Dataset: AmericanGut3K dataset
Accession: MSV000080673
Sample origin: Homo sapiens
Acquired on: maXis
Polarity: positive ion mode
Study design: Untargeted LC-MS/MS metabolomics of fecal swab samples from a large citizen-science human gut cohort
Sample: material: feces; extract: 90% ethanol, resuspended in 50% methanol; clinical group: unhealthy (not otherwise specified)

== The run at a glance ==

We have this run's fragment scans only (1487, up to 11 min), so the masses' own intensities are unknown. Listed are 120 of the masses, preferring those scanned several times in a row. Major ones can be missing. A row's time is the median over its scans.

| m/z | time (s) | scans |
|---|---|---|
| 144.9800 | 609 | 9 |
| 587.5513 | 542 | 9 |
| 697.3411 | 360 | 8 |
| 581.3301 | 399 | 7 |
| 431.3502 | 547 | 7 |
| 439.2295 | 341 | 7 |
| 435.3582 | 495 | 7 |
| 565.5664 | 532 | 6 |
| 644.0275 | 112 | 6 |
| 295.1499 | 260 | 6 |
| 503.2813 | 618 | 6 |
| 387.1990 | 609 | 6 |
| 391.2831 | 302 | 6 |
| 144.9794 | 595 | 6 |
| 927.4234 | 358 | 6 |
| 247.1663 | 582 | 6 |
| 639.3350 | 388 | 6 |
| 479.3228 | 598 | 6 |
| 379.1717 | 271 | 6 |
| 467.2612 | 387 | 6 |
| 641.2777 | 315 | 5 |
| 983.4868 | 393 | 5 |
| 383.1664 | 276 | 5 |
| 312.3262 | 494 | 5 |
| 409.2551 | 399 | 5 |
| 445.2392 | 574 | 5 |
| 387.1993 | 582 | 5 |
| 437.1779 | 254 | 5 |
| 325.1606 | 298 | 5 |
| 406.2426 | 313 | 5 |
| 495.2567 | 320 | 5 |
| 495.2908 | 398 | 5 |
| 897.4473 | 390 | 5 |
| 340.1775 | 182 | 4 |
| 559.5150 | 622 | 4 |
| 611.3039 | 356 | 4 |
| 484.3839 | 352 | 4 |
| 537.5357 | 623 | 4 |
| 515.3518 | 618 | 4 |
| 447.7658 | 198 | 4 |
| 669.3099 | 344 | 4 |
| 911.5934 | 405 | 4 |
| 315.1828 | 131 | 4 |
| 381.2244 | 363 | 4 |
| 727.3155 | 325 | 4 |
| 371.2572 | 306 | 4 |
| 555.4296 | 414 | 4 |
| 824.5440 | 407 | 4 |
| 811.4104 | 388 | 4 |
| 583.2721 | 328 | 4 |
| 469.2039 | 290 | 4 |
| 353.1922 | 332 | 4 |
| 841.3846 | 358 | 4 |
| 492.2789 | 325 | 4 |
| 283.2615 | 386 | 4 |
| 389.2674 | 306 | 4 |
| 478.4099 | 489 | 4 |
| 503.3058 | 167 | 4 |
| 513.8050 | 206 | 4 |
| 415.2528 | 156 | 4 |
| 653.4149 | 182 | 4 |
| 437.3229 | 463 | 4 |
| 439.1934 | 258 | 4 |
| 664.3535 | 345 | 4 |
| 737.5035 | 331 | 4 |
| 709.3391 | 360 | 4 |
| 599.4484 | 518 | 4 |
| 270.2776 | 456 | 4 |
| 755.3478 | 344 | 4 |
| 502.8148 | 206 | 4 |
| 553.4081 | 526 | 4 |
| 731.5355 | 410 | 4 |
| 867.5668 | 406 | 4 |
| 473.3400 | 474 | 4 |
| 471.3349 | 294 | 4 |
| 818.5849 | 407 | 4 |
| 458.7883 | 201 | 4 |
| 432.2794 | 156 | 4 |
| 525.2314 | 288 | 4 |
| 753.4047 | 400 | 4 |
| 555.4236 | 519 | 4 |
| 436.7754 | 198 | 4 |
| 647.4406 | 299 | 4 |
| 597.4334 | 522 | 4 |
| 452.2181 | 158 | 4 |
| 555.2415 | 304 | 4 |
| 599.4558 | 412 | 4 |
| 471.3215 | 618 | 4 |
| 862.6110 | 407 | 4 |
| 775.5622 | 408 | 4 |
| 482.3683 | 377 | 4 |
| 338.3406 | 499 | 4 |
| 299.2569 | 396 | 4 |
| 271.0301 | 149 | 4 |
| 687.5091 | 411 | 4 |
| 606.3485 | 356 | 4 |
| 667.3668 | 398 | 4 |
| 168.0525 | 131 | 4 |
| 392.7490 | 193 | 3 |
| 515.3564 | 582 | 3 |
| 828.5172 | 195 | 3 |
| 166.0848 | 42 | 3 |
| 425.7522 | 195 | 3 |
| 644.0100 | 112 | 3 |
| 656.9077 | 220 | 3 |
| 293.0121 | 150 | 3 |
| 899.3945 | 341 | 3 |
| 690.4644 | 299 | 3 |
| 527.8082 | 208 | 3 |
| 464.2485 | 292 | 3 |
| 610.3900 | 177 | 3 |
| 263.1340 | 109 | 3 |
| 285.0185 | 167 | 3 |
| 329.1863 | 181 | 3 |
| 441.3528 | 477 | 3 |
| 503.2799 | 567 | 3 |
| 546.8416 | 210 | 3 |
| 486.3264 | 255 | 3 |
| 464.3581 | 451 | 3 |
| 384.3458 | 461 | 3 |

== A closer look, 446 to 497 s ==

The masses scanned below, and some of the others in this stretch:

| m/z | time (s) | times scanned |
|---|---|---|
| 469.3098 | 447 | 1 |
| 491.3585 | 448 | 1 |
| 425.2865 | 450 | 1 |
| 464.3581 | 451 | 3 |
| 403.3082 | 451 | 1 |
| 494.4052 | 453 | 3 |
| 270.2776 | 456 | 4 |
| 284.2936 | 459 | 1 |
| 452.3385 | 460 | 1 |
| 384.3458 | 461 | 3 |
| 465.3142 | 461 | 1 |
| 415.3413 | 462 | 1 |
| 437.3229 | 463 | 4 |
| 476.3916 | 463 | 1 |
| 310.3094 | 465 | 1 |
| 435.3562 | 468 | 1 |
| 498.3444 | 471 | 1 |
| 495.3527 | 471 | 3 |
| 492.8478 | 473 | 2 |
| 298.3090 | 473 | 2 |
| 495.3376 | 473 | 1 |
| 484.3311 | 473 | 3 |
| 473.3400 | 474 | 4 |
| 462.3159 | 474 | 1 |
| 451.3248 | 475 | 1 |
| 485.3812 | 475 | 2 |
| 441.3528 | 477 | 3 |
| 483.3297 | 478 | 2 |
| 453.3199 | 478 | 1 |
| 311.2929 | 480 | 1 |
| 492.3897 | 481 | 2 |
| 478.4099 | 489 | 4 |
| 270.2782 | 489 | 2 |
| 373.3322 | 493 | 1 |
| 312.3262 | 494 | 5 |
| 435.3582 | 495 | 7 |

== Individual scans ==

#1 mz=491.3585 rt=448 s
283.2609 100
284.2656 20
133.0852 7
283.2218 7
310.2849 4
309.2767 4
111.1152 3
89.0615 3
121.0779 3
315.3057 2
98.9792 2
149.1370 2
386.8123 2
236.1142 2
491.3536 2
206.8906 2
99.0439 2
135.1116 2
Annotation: [M+H]+ of C26H50O8; a weak lead is CCCCCCCCCCCCCCCC(=O)OCCOCCOCCOCCOCC(=O)O or something close to it. A better scan would help confirm this. Confidence 0.67.
Peak formulas, by exact mass: m/z 491.3536 C26H51O8+ precursor; m/z 283.2609 C18H35O2+

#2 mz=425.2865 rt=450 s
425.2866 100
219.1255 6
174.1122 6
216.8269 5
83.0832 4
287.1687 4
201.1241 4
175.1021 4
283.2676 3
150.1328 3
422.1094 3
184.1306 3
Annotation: Best ion formula, uncertain: C22H42NaO6+. A better scan would help confirm this.

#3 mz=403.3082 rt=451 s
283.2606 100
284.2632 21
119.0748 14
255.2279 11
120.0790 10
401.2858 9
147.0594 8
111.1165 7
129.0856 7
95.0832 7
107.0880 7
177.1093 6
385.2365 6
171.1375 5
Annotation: Best ion formula, uncertain: C22H43O6+. A better scan would help confirm this.

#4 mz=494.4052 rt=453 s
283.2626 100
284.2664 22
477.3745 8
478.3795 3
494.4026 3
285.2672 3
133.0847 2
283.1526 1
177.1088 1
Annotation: Composition C26H56NO7+; not identified further. Much of the strong signal is not assigned to this ion.

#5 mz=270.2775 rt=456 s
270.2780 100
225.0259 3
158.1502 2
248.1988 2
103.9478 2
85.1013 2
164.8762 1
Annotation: Composition C17H36NO+; not identified further. A better scan would help confirm this.

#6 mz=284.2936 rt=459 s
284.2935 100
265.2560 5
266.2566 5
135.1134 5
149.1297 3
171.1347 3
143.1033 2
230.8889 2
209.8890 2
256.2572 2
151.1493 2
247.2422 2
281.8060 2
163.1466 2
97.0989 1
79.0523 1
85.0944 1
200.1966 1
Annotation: Composition C18H38NO+; not identified further. A better scan would help confirm this.

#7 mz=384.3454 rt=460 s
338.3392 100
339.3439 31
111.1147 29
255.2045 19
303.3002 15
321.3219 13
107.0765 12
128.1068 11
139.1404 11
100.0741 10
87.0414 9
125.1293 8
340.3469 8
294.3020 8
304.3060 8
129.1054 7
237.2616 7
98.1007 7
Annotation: Best ion formula, uncertain: C23H46NO3+.

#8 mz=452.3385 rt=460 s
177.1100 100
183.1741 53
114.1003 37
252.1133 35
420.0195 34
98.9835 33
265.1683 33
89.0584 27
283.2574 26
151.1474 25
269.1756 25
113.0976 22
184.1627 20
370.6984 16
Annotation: Best ion formula, uncertain: C26H46NO5+. A better scan would help confirm this.

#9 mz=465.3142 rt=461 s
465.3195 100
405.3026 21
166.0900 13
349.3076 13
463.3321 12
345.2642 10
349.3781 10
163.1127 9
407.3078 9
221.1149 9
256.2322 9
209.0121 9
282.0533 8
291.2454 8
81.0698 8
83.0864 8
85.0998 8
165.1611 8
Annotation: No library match. No confident formula. Fragments with one fitting formula: 81.0698 C6H9+.

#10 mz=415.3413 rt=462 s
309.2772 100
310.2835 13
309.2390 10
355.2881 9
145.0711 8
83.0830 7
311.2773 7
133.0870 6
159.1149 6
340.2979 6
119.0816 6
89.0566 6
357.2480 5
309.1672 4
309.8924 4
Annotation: [M+H]+ of C24H46O5; a weak lead is 2-[2-(2-hydroxyethoxy)ethoxy]ethyl (Z)-octadec-9-enoate, CCCCCCCCC=CCCCCCCCC(=O)OCCOCCOCCO or something close to it. Confidence 0.55. Likely class: Fatty Acyls. A better scan would help confirm this.
Peak formulas, by exact mass: m/z 309.2772 C20H37O2+

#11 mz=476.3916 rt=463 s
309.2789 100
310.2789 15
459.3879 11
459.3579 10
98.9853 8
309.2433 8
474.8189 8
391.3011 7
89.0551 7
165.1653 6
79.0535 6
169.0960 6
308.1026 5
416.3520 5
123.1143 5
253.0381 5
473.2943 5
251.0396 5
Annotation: Best ion formula, uncertain: C26H54NO6+. A better scan would help confirm this. Much of the strong signal is not assigned to this ion.

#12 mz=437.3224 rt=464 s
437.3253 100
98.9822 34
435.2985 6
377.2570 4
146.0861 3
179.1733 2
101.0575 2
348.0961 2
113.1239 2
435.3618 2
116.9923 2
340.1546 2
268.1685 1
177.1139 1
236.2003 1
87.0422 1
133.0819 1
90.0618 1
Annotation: Comes out with scan 10, and together they fit one molecule, C24H46O5, as [M+H]+ there and [M+Na]+ here. That would make the ion C24H46NaO5+.

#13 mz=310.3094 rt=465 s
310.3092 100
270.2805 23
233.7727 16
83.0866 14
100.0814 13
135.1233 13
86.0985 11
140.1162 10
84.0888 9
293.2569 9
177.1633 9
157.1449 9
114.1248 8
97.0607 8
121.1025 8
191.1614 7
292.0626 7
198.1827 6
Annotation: Composition C20H40NO+; not identified further. A better scan would help confirm this.

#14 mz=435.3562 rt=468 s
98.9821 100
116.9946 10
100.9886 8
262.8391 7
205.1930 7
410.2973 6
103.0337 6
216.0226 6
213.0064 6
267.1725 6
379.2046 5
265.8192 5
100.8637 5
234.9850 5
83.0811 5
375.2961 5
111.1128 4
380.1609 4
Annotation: Best ion formula, uncertain: C24H48N2NaO3+. A better scan would help confirm this. Much of the strong signal is not assigned to this ion.

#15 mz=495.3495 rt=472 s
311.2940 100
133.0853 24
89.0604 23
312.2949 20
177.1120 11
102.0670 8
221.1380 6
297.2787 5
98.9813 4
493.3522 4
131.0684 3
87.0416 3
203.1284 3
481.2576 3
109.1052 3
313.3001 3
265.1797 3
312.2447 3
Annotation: Best ion formula, uncertain: C32H47O4+. A better scan would help confirm this. Confidence 0.70.
Peak formulas, by exact mass: m/z 311.2940 C20H39O2+; m/z 297.2787 C19H37O2+

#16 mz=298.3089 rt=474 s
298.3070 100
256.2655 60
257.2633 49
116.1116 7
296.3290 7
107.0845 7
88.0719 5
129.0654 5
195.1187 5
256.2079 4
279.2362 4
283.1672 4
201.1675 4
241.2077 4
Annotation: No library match. No confident formula.

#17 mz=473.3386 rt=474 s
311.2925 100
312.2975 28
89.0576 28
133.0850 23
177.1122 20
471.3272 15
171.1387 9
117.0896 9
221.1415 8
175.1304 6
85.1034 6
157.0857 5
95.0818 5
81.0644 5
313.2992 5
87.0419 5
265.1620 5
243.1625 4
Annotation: Best ion formula, uncertain: C28H45N2O4+. A better scan would help confirm this. Confidence 0.68.
Peak formulas, by exact mass: m/z 311.2925 C20H39O2+; m/z 157.0857 C8H13O3+

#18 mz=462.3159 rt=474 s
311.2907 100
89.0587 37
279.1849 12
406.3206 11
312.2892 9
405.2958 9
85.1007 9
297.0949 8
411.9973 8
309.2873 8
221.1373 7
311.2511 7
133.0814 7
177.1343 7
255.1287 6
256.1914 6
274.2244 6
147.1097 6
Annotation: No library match. No confident formula. Fragments with one fitting formula: 89.0587 C4H9O2+, 85.1007 C6H13+.

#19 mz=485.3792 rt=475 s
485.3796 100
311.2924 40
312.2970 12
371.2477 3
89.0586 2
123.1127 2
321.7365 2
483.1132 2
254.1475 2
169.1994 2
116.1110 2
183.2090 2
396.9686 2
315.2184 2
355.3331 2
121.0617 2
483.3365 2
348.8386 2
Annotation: Likely formula C26H54O6 ([M+Na]+, ion C26H54NaO6+). Another ion of the same compound would help confirm this. Confidence 0.80.
Peak formulas, by exact mass: m/z 485.3796 C26H54NaO6+ precursor; m/z 311.2924 C20H39O2+

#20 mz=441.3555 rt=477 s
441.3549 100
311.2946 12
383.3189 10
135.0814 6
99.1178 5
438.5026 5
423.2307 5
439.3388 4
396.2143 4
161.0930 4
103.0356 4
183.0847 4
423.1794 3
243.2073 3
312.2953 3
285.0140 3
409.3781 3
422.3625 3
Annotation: Best ion formula, uncertain: C26H49O5+. A better scan would help confirm this.

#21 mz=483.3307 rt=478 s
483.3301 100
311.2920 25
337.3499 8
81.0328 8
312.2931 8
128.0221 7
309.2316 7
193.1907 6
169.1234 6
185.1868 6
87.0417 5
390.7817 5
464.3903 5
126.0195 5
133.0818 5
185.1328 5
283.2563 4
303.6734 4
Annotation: Best ion formula, uncertain: C25H48NaO7+. Another ion of the same compound would help confirm this.

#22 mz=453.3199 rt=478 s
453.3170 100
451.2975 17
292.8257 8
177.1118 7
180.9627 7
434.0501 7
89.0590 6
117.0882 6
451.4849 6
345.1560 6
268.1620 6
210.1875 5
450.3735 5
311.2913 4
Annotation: Best ion formula, uncertain: C26H45O6+. A better scan would help confirm this.

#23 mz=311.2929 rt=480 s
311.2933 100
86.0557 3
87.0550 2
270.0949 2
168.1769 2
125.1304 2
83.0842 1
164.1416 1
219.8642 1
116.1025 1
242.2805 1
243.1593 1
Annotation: Composition C20H39O2+; not identified further. A better scan would help confirm this.

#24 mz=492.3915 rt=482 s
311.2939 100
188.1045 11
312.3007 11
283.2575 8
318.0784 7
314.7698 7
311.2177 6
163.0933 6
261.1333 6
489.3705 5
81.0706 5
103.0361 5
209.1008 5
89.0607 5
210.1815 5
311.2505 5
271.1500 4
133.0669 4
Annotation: Best ion formula, uncertain: C26H54NO7+. Another ion of the same compound would help confirm this. Confidence 0.69.
Peak formulas, by exact mass: m/z 311.2939 C20H39O2+; m/z 261.1333 C12H21O6+; m/z 209.1008 C8H17O6+; m/z 81.0706 C6H9+

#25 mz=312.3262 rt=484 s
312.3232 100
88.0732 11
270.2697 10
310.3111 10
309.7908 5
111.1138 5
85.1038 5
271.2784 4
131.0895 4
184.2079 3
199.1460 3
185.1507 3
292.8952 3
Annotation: Composition C20H42NO+; not identified further. A better scan would help confirm this.

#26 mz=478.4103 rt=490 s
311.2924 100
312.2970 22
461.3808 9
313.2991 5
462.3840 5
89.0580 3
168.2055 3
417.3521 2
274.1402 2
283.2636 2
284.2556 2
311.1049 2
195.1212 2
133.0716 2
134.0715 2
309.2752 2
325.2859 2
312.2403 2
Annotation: Composition C26H56NO6+; not identified further. Much of the strong signal is not assigned to this ion.

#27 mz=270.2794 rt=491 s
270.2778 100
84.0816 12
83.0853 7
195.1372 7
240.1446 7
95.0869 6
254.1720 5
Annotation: Composition C17H36NO+; not identified further.

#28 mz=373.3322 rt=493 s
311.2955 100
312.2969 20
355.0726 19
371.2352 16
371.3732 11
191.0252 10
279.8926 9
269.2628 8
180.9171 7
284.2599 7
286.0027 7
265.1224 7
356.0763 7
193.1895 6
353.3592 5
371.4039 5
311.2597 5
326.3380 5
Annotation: Likely formula C22H44O4 ([M+H]+, ion C22H45O4+). Confidence 0.74.
Peak formulas, by exact mass: m/z 311.2955 C20H39O2+
Possible structures for C22H44O4 [M+H]+ (probability): 2-(2-hydroxyethoxy)ethyl octadecanoate, CCCCCCCCCCCCCCCCCC(=O)OCCOCCO 0.46; 2-(2-hydroxyethoxy)ethyl 16-methylheptadecanoate, CC(C)CCCCCCCCCCCCCCC(=O)OCCOCCO 0.13; none of these 0.41

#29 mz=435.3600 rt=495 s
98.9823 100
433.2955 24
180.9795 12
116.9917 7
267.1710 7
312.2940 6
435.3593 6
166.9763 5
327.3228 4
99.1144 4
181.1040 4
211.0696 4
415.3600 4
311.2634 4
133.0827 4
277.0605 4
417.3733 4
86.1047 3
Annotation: Composition C24H52O4P+; not identified further. A better scan would help confirm this. Much of the strong signal is not assigned to this ion.

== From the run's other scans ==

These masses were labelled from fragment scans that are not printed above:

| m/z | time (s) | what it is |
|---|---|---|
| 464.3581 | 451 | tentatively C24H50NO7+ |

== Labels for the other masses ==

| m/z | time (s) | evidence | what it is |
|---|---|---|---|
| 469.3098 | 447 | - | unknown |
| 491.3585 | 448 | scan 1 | tentatively CCCCCCCCCCCCCCCC(=O)OCCOCCOCCOCCOCC(=O)O or an isomer, C26H50O8 [M+H]+, usually a lab contaminant |
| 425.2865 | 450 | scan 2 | tentatively C22H42NaO6+ |
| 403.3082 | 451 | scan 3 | tentatively C22H43O6+ |
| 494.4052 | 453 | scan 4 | probably C26H56NO7+ (the spectrum may be mixed) |
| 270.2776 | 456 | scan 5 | probably C17H36NO+ |
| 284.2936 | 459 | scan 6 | probably C18H38NO+ |
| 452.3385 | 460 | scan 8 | tentatively C26H46NO5+ |
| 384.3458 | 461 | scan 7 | tentatively C23H46NO3+ |
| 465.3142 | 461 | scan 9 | unknown |
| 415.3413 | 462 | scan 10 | tentatively 2-[2-(2-hydroxyethoxy)ethoxy]ethyl (Z)-octadec-9-enoate or an isomer, C24H46O5 [M+H]+, usually a lab contaminant |
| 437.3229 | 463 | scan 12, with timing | probably [M+Na]+ of the molecule that gives 415.3413 (C24H46O5), usually a lab contaminant |
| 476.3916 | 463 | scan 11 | tentatively C26H54NO6+ (the spectrum may be mixed) |
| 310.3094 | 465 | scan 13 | probably C20H40NO+ |
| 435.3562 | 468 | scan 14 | tentatively C24H48N2NaO3+ (the spectrum may be mixed) |
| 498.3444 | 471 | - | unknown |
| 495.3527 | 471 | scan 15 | tentatively C32H47O4+ |
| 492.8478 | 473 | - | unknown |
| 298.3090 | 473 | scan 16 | unknown |
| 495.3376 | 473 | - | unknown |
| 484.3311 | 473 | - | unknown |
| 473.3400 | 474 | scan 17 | tentatively C28H45N2O4+ |
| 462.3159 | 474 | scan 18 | unknown |
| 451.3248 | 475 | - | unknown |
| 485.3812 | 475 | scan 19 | probably C26H54O6 [M+Na]+ |
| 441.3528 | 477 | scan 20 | tentatively C26H49O5+ |
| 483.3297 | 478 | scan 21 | tentatively C25H48NaO7+ |
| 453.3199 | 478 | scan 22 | tentatively C26H45O6+ |
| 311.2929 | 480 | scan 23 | probably C20H39O2+ |
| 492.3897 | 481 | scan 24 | tentatively C26H54NO7+ |
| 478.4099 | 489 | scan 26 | probably C26H56NO6+ (the spectrum may be mixed) |
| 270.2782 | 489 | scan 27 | probably C17H36NO+ |
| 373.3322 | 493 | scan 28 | probably C22H44O4 [M+H]+ |
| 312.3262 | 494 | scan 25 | probably C20H42NO+ |
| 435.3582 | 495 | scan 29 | probably C24H52O4P+ (the spectrum may be mixed) |

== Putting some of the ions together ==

- At 462 s, 2 masses probably come from one molecule, tentatively 2-[2-(2-hydroxyethoxy)ethoxy]ethyl (Z)-octadec-9-enoate or an isomer (C24H46O5), usually a lab contaminant: 415.3413 [M+H]+ and 437.3229 [M+Na]+.